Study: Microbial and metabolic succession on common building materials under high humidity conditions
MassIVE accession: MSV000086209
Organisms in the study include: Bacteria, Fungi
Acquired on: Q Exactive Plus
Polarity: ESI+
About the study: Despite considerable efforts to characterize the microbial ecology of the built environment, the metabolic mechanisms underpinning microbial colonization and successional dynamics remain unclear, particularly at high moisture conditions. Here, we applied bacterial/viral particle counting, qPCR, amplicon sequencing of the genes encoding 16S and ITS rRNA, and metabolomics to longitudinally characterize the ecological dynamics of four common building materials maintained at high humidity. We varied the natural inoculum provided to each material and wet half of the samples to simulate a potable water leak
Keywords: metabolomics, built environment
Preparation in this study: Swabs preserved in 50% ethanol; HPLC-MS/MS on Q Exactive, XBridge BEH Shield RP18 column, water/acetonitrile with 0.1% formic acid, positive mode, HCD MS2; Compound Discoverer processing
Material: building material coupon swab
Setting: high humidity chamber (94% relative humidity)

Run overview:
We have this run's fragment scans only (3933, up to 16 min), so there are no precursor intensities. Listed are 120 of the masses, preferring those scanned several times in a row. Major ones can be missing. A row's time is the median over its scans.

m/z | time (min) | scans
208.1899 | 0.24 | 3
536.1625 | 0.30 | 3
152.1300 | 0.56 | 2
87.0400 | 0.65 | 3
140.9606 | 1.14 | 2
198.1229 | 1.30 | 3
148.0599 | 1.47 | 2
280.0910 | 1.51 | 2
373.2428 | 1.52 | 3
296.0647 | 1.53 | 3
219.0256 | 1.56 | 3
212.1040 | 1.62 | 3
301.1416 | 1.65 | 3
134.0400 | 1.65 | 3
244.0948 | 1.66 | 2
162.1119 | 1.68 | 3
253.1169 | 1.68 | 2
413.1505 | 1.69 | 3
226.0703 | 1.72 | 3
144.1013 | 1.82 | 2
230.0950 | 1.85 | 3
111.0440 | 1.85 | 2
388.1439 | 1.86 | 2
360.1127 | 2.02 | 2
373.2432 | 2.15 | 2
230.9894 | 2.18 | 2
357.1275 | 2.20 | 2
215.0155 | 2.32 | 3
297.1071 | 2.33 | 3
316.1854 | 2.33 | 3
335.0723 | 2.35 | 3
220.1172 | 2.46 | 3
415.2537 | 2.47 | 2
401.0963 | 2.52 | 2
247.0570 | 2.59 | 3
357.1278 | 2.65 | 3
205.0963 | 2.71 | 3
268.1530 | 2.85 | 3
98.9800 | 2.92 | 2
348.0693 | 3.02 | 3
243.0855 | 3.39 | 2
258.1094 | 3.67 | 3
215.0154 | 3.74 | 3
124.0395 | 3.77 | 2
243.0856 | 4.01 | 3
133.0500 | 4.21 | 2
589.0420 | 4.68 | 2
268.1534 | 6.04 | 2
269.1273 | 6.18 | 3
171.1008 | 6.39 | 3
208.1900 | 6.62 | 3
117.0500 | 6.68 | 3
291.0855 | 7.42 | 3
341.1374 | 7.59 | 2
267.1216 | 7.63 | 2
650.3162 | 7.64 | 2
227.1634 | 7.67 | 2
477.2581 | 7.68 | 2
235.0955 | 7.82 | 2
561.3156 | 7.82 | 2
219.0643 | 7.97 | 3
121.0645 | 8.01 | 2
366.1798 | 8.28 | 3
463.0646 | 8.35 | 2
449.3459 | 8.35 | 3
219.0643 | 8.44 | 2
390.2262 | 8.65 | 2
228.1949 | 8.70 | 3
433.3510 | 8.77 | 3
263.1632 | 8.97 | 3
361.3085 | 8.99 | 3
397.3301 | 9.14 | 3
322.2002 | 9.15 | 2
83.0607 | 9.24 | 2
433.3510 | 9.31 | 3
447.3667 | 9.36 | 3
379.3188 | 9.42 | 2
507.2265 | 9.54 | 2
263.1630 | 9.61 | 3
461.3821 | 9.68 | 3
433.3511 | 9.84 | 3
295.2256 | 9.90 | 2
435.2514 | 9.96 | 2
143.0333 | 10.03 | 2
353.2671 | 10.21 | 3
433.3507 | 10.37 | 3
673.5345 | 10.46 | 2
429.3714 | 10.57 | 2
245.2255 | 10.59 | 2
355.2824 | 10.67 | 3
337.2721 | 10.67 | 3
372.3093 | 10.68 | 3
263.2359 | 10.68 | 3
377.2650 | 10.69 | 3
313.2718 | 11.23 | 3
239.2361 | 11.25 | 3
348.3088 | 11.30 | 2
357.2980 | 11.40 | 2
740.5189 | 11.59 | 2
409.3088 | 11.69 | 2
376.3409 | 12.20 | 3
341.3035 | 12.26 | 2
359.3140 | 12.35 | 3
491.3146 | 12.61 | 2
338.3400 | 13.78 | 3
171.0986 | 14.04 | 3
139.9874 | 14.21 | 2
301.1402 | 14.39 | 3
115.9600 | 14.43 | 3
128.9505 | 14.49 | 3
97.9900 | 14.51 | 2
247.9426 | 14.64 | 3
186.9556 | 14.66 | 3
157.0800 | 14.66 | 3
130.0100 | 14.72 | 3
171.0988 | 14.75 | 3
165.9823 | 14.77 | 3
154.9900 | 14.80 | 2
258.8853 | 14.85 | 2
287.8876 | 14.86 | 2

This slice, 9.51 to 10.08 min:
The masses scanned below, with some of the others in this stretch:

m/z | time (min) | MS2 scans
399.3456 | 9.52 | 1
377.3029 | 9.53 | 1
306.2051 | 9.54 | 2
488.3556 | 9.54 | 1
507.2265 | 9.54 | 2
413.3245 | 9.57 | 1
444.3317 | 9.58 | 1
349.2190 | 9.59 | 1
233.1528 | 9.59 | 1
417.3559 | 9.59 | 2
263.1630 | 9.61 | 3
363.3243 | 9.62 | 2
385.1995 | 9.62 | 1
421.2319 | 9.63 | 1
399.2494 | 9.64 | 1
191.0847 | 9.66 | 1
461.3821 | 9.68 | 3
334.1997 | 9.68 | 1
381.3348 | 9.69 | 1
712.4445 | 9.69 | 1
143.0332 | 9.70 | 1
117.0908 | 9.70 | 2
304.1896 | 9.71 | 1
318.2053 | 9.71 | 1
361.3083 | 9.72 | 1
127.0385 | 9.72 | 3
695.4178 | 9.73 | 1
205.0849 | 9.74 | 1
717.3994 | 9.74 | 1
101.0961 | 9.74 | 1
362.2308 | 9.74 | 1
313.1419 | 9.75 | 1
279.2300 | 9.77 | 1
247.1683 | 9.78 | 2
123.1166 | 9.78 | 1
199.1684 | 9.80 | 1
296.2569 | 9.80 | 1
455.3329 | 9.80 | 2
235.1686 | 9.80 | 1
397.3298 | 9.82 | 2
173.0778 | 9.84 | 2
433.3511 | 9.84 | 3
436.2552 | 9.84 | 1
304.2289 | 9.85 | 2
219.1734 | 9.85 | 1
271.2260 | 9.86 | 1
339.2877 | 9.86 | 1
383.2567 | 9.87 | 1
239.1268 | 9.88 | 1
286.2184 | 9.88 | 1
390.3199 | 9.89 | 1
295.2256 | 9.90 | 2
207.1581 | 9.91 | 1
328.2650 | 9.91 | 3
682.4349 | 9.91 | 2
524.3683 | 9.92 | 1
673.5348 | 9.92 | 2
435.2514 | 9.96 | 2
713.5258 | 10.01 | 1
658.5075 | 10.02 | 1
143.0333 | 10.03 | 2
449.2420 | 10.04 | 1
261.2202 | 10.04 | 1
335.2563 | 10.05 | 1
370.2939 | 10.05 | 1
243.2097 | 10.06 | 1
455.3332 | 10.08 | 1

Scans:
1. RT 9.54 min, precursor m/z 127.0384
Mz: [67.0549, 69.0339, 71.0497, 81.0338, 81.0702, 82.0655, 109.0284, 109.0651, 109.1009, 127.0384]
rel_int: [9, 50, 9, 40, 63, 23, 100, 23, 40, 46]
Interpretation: Composition C6H7O3+; not identified further. Confidence 0.98.
Peak assignments: 127.0384 C6H7O3+ (precursor) | 109.0284 C6H5O2+ | 81.0338 C5H5O+ | 71.0497 C4H7O+ | 69.0339 C4H5O+

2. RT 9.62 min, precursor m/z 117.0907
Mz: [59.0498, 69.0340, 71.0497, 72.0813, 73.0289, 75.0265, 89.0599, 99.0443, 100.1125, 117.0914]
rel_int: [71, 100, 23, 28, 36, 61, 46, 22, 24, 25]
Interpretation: Composition C6H13O2+; not identified further. Confidence 0.97.
Peak assignments: 117.0914 C6H13O2+ (precursor) | 89.0599 C4H9O2+ | 73.0289 C3H5O2+ | 71.0497 C4H7O+ | 69.0340 C4H5O+ | 59.0498 C3H7O+

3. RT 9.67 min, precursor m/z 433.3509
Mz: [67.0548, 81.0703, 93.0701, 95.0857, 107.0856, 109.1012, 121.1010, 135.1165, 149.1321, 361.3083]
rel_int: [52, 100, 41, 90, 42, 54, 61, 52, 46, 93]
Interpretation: Ion C24H49O6+, likely [M+H]+ of C24H48O6; structure open. Confidence 0.76.
Ranked candidates for C24H48O6 [M+H]+: CCCCCCCC(O)C(O)CCC(O)C(O)CCCCCCCCCCC(=O)O (in silico) 6% | Tetrasclerol F, CCCCCCCCCC(O)C(O)CCC(O)C(O)CCCCCCCCC(=O)O 4% | none of these 90%
Peak assignments: 361.3083 C24H41O2+ | 149.1321 C11H17+ | 135.1165 C10H15+ | 121.1010 C9H13+ | 109.1012 C8H13+ | 107.0856 C8H11+ | 95.0857 C7H11+ | 93.0701 C7H9+ | 81.0703 C6H9+ | 67.0548 C5H7+

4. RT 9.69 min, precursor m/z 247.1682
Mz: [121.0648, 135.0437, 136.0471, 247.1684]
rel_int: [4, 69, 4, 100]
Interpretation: Composition C16H23O2+; not identified further. Confidence 0.99.
Peak assignments: 247.1684 C16H23O2+ (precursor) | 135.0437 C8H7O2+ | 121.0648 C8H9O+

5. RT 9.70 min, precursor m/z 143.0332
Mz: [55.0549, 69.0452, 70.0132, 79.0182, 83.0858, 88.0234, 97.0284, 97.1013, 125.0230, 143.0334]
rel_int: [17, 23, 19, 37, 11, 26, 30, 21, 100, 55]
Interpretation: Ion C6H7O4+, likely [M+H]+ of C6H6O4; structure open. Confidence 0.97.
Ranked candidates for C6H6O4 [M+H]+: 5-hydroxymethyl-2-furancarboxylic acid, O=C(O)c1ccc(CO)o1 35% | none of these 65%
Peak assignments: 143.0334 C6H7O4+ (precursor) | 125.0230 C6H5O3+ | 97.0284 C5H5O2+ | 79.0182 C5H3O+ | 55.0549 C4H7+

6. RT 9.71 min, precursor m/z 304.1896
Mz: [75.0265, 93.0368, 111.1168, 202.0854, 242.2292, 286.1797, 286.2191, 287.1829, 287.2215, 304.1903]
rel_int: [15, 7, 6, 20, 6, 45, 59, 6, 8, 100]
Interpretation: Composition C18H26NO3+; not identified further. Another ion of the same compound would help confirm this.

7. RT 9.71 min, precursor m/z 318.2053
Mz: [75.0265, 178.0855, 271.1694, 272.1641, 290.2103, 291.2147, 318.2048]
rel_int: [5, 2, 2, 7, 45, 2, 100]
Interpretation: Tentative formulas, best first: C19H28NO3+, score 0.84. Top candidate: [M+H]+ of C19H27NO3. Under C19H28NO3+: assigned product ions: 290.2103 C18H28NO2+, 272.1641 C17H22NO2+, 271.1694 C18H23O2+, 178.0855 C10H12NO2+. Mass differences fit CO to 290.2103, C2H6O to 272.1641.

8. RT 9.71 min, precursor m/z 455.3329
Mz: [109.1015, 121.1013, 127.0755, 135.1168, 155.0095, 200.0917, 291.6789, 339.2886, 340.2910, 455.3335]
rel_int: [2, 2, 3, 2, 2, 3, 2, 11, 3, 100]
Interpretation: Elutes with scan 3, and together they fit one molecule, C24H48O6, as [M+H]+ there and [M+Na]+ here. That would make the ion C24H48NaO6+.
Peak assignments: 455.3335 C24H48NaO6+ (precursor) | 339.2886 C21H39O3+ | 135.1168 C10H15+ | 127.0755 C7H11O2+ | 121.1013 C9H13+ | 109.1015 C8H13+

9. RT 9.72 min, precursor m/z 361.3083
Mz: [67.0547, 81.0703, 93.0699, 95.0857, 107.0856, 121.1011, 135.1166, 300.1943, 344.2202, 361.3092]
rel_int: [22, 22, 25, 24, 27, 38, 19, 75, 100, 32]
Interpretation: By mass alone: 135.1166 C10H15+, 121.1011 C9H13+, 107.0856 C8H11+, 95.0857 C7H11+, 93.0699 C7H9+, 81.0703 C6H9+, 67.0547 C5H7+.

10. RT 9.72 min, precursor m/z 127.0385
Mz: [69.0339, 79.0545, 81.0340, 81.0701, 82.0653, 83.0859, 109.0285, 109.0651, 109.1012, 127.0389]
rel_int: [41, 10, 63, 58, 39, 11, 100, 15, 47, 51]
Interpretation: Composition C6H7O3+; not identified further. Confidence 1.00.
Peak assignments: 127.0389 C6H7O3+ (precursor) | 109.0285 C6H5O2+ | 81.0340 C5H5O+ | 69.0339 C4H5O+

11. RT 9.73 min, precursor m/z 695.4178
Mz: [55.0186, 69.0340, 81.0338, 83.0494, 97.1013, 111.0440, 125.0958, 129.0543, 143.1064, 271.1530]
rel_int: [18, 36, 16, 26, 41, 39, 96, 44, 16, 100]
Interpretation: Composition C34H63O14+; not identified further. Another ion of the same compound would help confirm this. Confidence 0.93.
Peak assignments: 271.1530 C14H23O5+ | 143.1064 C8H15O2+ | 129.0543 C6H9O3+ | 125.0958 C8H13O+ | 111.0440 C6H7O2+ | 97.1013 C7H13+ | 83.0494 C5H7O+ | 81.0338 C5H5O+ | 69.0340 C4H5O+ | 55.0186 C3H3O+

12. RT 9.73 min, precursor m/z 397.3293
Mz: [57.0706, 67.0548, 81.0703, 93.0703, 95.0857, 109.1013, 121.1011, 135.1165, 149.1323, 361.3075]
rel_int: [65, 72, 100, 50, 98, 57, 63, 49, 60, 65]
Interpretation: Comes out with scan 3, and the two masses fit one molecule, C24H48O6, as [M+H]+ there and [M+H-2H2O]+ here. So this ion is probably C24H45O4+.
Peak assignments: 149.1323 C11H17+ | 135.1165 C10H15+ | 121.1011 C9H13+ | 109.1013 C8H13+ | 95.0857 C7H11+ | 93.0703 C7H9+ | 81.0703 C6H9+ | 67.0548 C5H7+

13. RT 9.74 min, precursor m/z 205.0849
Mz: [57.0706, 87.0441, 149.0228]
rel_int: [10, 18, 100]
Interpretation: Composition C12H13O3+; not identified further. Confidence 1.00.
Peak assignments: 149.0228 C8H5O3+ | 87.0441 C4H7O2+ | 57.0706 C4H9+

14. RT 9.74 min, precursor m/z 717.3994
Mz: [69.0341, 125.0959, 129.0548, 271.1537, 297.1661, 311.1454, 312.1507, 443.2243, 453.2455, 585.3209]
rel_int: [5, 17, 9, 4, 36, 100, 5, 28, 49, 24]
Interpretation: Ion C34H62NaO14+, likely [M+Na]+ of C34H62O14; structure open. Another ion of the same compound would help confirm this. Confidence 0.90.
Peak assignments: 585.3209 C28H50NaO11+ | 453.2455 C22H38NaO8+ | 443.2243 C20H36NaO9+ | 311.1454 C14H24NaO6+ | 297.1661 C14H26NaO5+ | 271.1537 C14H23O5+ | 129.0548 C6H9O3+ | 125.0959 C8H13O+ | 69.0341 C4H5O+

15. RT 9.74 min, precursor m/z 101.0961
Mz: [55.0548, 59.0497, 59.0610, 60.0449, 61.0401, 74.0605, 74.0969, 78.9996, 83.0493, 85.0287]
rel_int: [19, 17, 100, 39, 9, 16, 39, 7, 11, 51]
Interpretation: Tentative composition C6H13O+. Much of the strong signal is not assigned to this ion.

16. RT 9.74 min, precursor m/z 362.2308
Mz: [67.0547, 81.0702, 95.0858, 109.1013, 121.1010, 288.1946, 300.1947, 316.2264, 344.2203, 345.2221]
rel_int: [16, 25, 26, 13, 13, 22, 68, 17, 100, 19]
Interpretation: Composition C21H32NO4+; not identified further. Confidence 0.99.
Peak assignments: 344.2203 C21H30NO3+ | 316.2264 C20H30NO2+ | 300.1947 C19H26NO2+ | 288.1946 C18H26NO2+ | 121.1010 C9H13+ | 109.1013 C8H13+ | 95.0858 C7H11+ | 81.0702 C6H9+ | 67.0547 C5H7+

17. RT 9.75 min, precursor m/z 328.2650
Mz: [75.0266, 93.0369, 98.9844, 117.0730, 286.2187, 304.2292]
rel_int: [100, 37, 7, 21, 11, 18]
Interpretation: Tentative formulas, best first: C19H38NOS+, score 0.33. Mass differences fit C3H6 to 286.2187.

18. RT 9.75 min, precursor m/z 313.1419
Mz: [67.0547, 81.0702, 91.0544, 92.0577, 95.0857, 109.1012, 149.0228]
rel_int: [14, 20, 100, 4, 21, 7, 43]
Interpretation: Composition C19H21O4+; not identified further. Confidence 1.00. Likely class: Benzene and substituted derivatives.
Peak assignments: 149.0228 C8H5O3+ | 109.1012 C8H13+ | 95.0857 C7H11+ | 91.0544 C7H7+ | 81.0702 C6H9+ | 67.0547 C5H7+

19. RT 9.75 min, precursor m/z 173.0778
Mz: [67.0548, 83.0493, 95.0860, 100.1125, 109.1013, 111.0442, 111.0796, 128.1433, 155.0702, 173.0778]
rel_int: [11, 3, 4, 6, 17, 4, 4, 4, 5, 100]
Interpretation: Tentative composition C6H14NaO4+. A better scan would help confirm this.

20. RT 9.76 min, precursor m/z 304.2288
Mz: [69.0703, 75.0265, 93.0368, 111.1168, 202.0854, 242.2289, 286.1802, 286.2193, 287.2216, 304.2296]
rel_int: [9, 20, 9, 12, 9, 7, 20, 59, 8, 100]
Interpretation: Mass differences fit H2O to 286.2193. By mass alone: 111.1168 C8H15+, 69.0703 C5H9+.

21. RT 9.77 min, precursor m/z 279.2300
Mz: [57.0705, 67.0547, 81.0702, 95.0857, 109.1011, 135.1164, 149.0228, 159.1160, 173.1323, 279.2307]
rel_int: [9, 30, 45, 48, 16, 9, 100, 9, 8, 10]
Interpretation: Composition C18H31O2+; not identified further. Confidence 1.00. Likely class: Fatty Acyls.
Peak assignments: 279.2307 C18H31O2+ (precursor) | 135.1164 C10H15+ | 109.1011 C8H13+ | 95.0857 C7H11+ | 81.0702 C6H9+ | 67.0547 C5H7+ | 57.0705 C4H9+

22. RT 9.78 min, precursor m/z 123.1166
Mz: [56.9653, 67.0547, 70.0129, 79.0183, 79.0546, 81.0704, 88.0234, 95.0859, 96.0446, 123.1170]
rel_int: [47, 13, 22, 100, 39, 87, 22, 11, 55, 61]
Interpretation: Composition C9H15+; not identified further. A better scan would help confirm this.

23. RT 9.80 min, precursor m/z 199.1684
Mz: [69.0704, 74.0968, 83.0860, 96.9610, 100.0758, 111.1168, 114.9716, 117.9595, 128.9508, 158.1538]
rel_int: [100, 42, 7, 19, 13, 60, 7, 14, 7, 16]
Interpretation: Ion C12H23O2+, likely [M+H]+ of C12H22O2; structure open. Confidence 0.94.
Peak assignments: 111.1168 C8H15+ | 83.0860 C6H11+ | 69.0704 C5H9+

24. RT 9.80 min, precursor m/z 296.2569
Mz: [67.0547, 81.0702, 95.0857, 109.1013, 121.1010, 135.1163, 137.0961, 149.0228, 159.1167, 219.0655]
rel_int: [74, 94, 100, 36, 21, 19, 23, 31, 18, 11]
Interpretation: Tentatively the lipid FA 16:3 ethyl ester (C18H30O2, [M+NH4]+). Confidence 0.51.
Peak assignments: 159.1167 C12H15+ | 137.0961 C9H13O+ | 135.1163 C10H15+ | 121.1010 C9H13+ | 109.1013 C8H13+ | 95.0857 C7H11+ | 81.0702 C6H9+ | 67.0547 C5H7+

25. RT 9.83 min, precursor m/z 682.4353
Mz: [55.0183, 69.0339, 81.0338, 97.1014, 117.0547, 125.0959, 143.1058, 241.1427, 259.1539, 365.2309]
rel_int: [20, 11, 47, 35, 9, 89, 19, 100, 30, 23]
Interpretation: Tentative formulas, best first: C33H64NO13+, score 0.60. Top candidate: [M+NH4]+ of C33H60O13. Under C33H64NO13+: assigned ions: 365.2309 C21H33O5+, 259.1539 C13H23O5+, 241.1427 C13H21O4+, 143.1058 C8H15O2+, 125.0959 C8H13O+, 117.0547 C5H9O3+, 97.1014 C7H13+, 81.0338 C5H5O+, 69.0339 C4H5O+, 55.0183 C3H3O+.

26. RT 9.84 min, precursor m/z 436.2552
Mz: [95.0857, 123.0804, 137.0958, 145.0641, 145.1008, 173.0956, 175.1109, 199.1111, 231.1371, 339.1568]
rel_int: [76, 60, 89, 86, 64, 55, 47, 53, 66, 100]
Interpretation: Tentative composition C28H35O4+. The selected precursor is its M+1 isotope peak. Confidence 0.87.

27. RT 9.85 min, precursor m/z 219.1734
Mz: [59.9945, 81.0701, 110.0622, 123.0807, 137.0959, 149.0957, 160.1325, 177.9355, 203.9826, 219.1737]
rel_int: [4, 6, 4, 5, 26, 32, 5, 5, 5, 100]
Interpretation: Composition C15H23O+; not identified further. Confidence 1.00.
Ranked candidates for C15H22O [M+H]+: Dehydrofukinone, CC(C)=C1CC2(C)C(=CC1=O)CCCC2C 27% | Swartzianin B, CC1C(=O)C=C2C1CC(C)(C)CC1CC21C 5% | none of these 68%
Peak assignments: 219.1737 C15H23O+ (precursor) | 149.0957 C10H13O+ | 137.0959 C9H13O+ | 123.0807 C8H11O+ | 81.0701 C6H9+

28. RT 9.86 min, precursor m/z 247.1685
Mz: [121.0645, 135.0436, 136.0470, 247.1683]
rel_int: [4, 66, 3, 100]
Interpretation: Composition C16H23O2+; not identified further. Confidence 0.99.
Ranked candidates for C16H22O2 [M+H]+: 2-hexyl-6-methyl-2,3-dihydrochromen-4-one, CCCCCCC1CC(=O)c2cc(C)ccc2O1 10% | 1-(4-methoxyphenyl)non-2-en-1-one, CCCCCCC=CC(=O)c1ccc(OC)cc1 5% | none of these 85%
Peak assignments: 247.1683 C16H23O2+ (precursor) | 135.0436 C8H7O2+ | 121.0645 C8H9O+

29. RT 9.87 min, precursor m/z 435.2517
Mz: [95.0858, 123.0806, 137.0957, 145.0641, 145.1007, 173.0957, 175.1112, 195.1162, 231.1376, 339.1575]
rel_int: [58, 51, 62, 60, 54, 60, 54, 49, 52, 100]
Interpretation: Composition C28H35O4+; not identified further. Confidence 0.97.
Peak assignments: 339.1575 C21H23O4+ | 231.1376 C15H19O2+ | 195.1162 C15H15+ | 175.1112 C12H15O+ | 173.0957 C12H13O+ | 145.1007 C11H13+ | 145.0641 C10H9O+ | 137.0957 C9H13O+ | 123.0806 C8H11O+ | 95.0858 C7H11+

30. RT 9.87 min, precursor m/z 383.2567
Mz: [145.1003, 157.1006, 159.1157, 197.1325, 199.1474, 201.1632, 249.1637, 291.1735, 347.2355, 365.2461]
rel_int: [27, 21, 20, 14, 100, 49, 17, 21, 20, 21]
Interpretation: Composition C25H35O3+; not identified further. Confidence 1.00.
Peak assignments: 365.2461 C25H33O2+ | 347.2355 C25H31O+ | 249.1637 C19H21+ | 201.1632 C15H21+ | 199.1474 C15H19+ | 197.1325 C15H17+ | 159.1157 C12H15+ | 157.1006 C12H13+ | 145.1003 C11H13+

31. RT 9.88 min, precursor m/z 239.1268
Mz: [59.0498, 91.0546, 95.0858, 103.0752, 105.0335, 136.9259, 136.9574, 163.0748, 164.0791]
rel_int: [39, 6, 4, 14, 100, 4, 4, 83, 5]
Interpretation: Ion C13H19O4+, likely [M+H]+ of C13H18O4; structure open. Confidence 0.99.
Ranked candidates for C13H18O4 [M+H]+: 2-[2-(2-methoxyethoxy)ethoxy]-1-phenylethanone, COCCOCCOCC(=O)c1ccccc1 14% | 1-(2-hydroxypropoxy)propan-2-yl benzoate, CC(O)COCC(C)OC(=O)c1ccccc1 9% | none of these 77%
Peak assignments: 163.0748 C10H11O2+ | 105.0335 C7H5O+ | 103.0752 C5H11O2+ | 95.0858 C7H11+ | 91.0546 C7H7+ | 59.0498 C3H7O+

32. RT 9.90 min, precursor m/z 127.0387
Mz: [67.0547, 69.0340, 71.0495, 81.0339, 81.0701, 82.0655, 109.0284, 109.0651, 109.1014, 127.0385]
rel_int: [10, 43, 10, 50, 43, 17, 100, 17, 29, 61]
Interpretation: Composition C6H7O3+; not identified further. Confidence 0.99.
Peak assignments: 127.0385 C6H7O3+ (precursor) | 109.0284 C6H5O2+ | 81.0339 C5H5O+ | 71.0495 C4H7O+ | 69.0340 C4H5O+

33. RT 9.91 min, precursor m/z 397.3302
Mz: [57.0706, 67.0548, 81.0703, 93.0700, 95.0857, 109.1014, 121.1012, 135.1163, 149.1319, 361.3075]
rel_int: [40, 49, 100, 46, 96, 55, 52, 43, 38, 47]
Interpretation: This mass peaks at the same time as that of scan 3, and the two masses fit one molecule, C24H48O6, as [M+H]+ there and [M+H-2H2O]+ here. So this ion is probably C24H45O4+.
Peak assignments: 149.1319 C11H17+ | 135.1163 C10H15+ | 121.1012 C9H13+ | 109.1014 C8H13+ | 95.0857 C7H11+ | 93.0700 C7H9+ | 81.0703 C6H9+ | 67.0548 C5H7+

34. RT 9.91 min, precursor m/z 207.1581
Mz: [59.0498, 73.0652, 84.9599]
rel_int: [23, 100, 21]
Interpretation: Ion C10H23O4+, likely [M+H]+ of C10H22O4; structure open. Confidence 0.97. Likely class: Organooxygen compounds.
Ranked candidates for C10H22O4 [M+H]+: COCC(C)OCC(C)OCC(C)O 44% | 2-[2-(2-methoxypropoxy)propoxy]propan-1-ol, COC(C)COC(C)COC(C)CO 4% | none of these 52%
Peak assignments: 73.0652 C4H9O+ | 59.0498 C3H7O+

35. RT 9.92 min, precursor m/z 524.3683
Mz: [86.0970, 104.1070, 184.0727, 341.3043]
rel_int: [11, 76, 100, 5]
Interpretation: [M+H]+ of LPC 18:0, C26H54NO7P (rule-based lipid annotation).
Peak assignments: 341.3043 C21H41O3+ | 184.0727 C5H15NO4P+ | 104.1070 C5H14NO+ | 86.0970 C5H12N+

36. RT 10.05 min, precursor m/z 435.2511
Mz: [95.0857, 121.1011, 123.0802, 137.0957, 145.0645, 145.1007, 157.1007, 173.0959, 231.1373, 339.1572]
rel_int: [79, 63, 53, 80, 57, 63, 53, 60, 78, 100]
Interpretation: Composition C28H35O4+; not identified further. Confidence 0.97.
Peak assignments: 339.1572 C21H23O4+ | 231.1373 C15H19O2+ | 173.0959 C12H13O+ | 157.1007 C12H13+ | 145.1007 C11H13+ | 145.0645 C10H9O+ | 137.0957 C9H13O+ | 123.0802 C8H11O+ | 121.1011 C9H13+ | 95.0857 C7H11+

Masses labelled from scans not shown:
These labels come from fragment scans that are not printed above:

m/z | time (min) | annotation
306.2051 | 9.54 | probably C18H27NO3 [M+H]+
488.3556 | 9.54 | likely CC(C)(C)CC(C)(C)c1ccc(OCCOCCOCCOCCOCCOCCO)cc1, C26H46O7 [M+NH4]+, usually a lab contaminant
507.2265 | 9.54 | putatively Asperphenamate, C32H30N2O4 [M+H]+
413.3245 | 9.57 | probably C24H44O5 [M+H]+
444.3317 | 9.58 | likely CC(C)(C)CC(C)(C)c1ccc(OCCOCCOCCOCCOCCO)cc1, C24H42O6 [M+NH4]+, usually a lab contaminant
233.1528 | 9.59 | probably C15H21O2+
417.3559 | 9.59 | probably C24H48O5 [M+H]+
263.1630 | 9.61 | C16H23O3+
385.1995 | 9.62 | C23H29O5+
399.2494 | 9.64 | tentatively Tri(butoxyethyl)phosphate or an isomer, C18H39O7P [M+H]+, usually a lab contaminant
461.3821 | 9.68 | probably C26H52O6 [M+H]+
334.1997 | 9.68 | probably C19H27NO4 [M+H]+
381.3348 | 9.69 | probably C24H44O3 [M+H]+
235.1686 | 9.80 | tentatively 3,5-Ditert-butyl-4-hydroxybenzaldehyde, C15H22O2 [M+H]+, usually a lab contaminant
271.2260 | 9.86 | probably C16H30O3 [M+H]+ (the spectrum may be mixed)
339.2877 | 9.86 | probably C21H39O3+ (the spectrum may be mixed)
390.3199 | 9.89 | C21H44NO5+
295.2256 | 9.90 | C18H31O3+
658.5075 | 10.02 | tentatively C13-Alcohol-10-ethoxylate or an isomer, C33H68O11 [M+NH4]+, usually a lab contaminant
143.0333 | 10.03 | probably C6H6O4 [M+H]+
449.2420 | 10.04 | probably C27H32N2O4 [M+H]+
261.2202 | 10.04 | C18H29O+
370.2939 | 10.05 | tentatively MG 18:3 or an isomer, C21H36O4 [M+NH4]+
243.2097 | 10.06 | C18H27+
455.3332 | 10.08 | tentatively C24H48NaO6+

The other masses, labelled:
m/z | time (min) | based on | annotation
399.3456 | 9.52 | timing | probably [M+H-H2O]+ of the molecule that gives 417.3559 (C24H48O5)
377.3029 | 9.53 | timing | probably [M+H-2H2O]+ of the molecule that gives 413.3245 (C24H44O5)
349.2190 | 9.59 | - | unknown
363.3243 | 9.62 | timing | probably [M+H-H2O]+ of the molecule that gives 381.3348 (C24H44O3)
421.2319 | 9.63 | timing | probably [M+Na]+ of the molecule that gives 399.2494 (tentatively Tri(butoxyethyl)phosphate or an isomer), usually a lab contaminant
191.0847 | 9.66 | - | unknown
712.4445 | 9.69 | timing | probably [M+NH4]+ of the molecule that gives 717.3994 (C34H62O14)
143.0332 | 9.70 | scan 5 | probably C6H6O4 [M+H]+
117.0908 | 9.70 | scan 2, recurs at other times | C6H13O2+ (perhaps background, or a peak's tail)
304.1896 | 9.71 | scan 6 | probably C18H26NO3+
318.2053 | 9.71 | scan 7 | unknown
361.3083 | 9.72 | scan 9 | unknown
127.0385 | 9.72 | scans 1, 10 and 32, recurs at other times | C6H7O3+ (perhaps background, or a peak's tail)
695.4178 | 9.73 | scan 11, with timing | probably [M+H]+ of the molecule that gives 717.3994 (C34H62O14)
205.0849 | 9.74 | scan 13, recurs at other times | C12H13O3+ (perhaps background, or a peak's tail)
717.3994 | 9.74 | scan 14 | probably C34H62O14 [M+Na]+
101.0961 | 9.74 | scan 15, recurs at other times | tentatively C6H13O+ (the spectrum may be mixed) (perhaps background, or a peak's tail)
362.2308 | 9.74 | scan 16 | C21H32NO4+
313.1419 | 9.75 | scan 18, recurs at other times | C19H21O4+ (perhaps background, or a peak's tail)
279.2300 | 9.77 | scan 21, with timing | probably [M+H]+ of the molecule that gives 296.2569 (tentatively FA 16:3 ethyl ester)
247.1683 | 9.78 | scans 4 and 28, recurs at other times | C16H23O2+ (perhaps background, or a peak's tail)
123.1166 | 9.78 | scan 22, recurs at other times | probably C9H15+ (perhaps background, or a peak's tail)
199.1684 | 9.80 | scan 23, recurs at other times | probably C12H22O2 [M+H]+ (perhaps background, or a peak's tail)
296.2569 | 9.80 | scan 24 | tentatively FA 16:3 ethyl ester, C18H30O2 [M+NH4]+
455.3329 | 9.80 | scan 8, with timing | probably [M+Na]+ of the molecule that gives 433.3511 (C24H48O6)
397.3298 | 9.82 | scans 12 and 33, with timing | probably [M+H-2H2O]+ of the molecule that gives 433.3511 (C24H48O6)
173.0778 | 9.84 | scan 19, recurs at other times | tentatively C6H14NaO4+ (perhaps background, or a peak's tail)
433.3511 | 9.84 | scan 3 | probably C24H48O6 [M+H]+
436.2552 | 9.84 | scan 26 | perhaps an isotope peak of C28H35O4+
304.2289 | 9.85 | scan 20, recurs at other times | unknown (perhaps background, or a peak's tail)
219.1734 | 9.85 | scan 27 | C15H23O+
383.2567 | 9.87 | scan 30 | C25H35O3+
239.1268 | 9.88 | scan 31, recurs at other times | probably C13H18O4 [M+H]+ (perhaps background, or a peak's tail)
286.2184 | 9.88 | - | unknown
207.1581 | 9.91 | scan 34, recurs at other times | probably C10H22O4 [M+H]+ (perhaps background, or a peak's tail)
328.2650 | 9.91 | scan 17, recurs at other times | unknown (perhaps background, or a peak's tail)
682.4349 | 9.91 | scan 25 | unknown
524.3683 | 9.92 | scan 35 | LPC 18:0, C26H54NO7P [M+H]+
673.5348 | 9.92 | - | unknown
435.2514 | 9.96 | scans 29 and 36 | C28H35O4+
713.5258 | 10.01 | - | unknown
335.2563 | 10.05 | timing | probably [M+H-H2O]+ of the molecule that gives 370.2939 (tentatively MG 18:3 or an isomer)

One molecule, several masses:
- At 9.57 min, 2 masses probably come from one molecule, C24H44O5: 413.3245 [M+H]+ and 377.3029 [M+H-2H2O]+.
- At 9.59 min, 2 masses probably come from one molecule, C24H48O5: 417.3559 [M+H]+ and 399.3456 [M+H-H2O]+.
- At 9.64 min, 2 masses probably come from one molecule, tentatively Tri(butoxyethyl)phosphate or an isomer (C18H39O7P), usually a lab contaminant: 399.2494 [M+H]+ and 421.2319 [M+Na]+.
- At 9.69 min, 2 masses probably come from one molecule, C24H44O3: 381.3348 [M+H]+ and 363.3243 [M+H-H2O]+.
- At 9.74 min, 3 masses probably come from one molecule, C34H62O14: 717.3994 [M+Na]+, 695.4178 [M+H]+ and 712.4445 [M+NH4]+.
- At 9.80 min, 2 masses probably come from one molecule, tentatively FA 16:3 ethyl ester (C18H30O2): 296.2569 [M+NH4]+ and 279.2300 [M+H]+.
- At 9.84 min, 3 masses probably come from one molecule, C24H48O6: 433.3511 [M+H]+, 455.3329 [M+Na]+ and 397.3298 [M+H-2H2O]+.
- At 10.05 min, 2 masses probably come from one molecule, tentatively MG 18:3 or an isomer (C21H36O4): 370.2939 [M+NH4]+ and 335.2563 [M+H-H2O]+.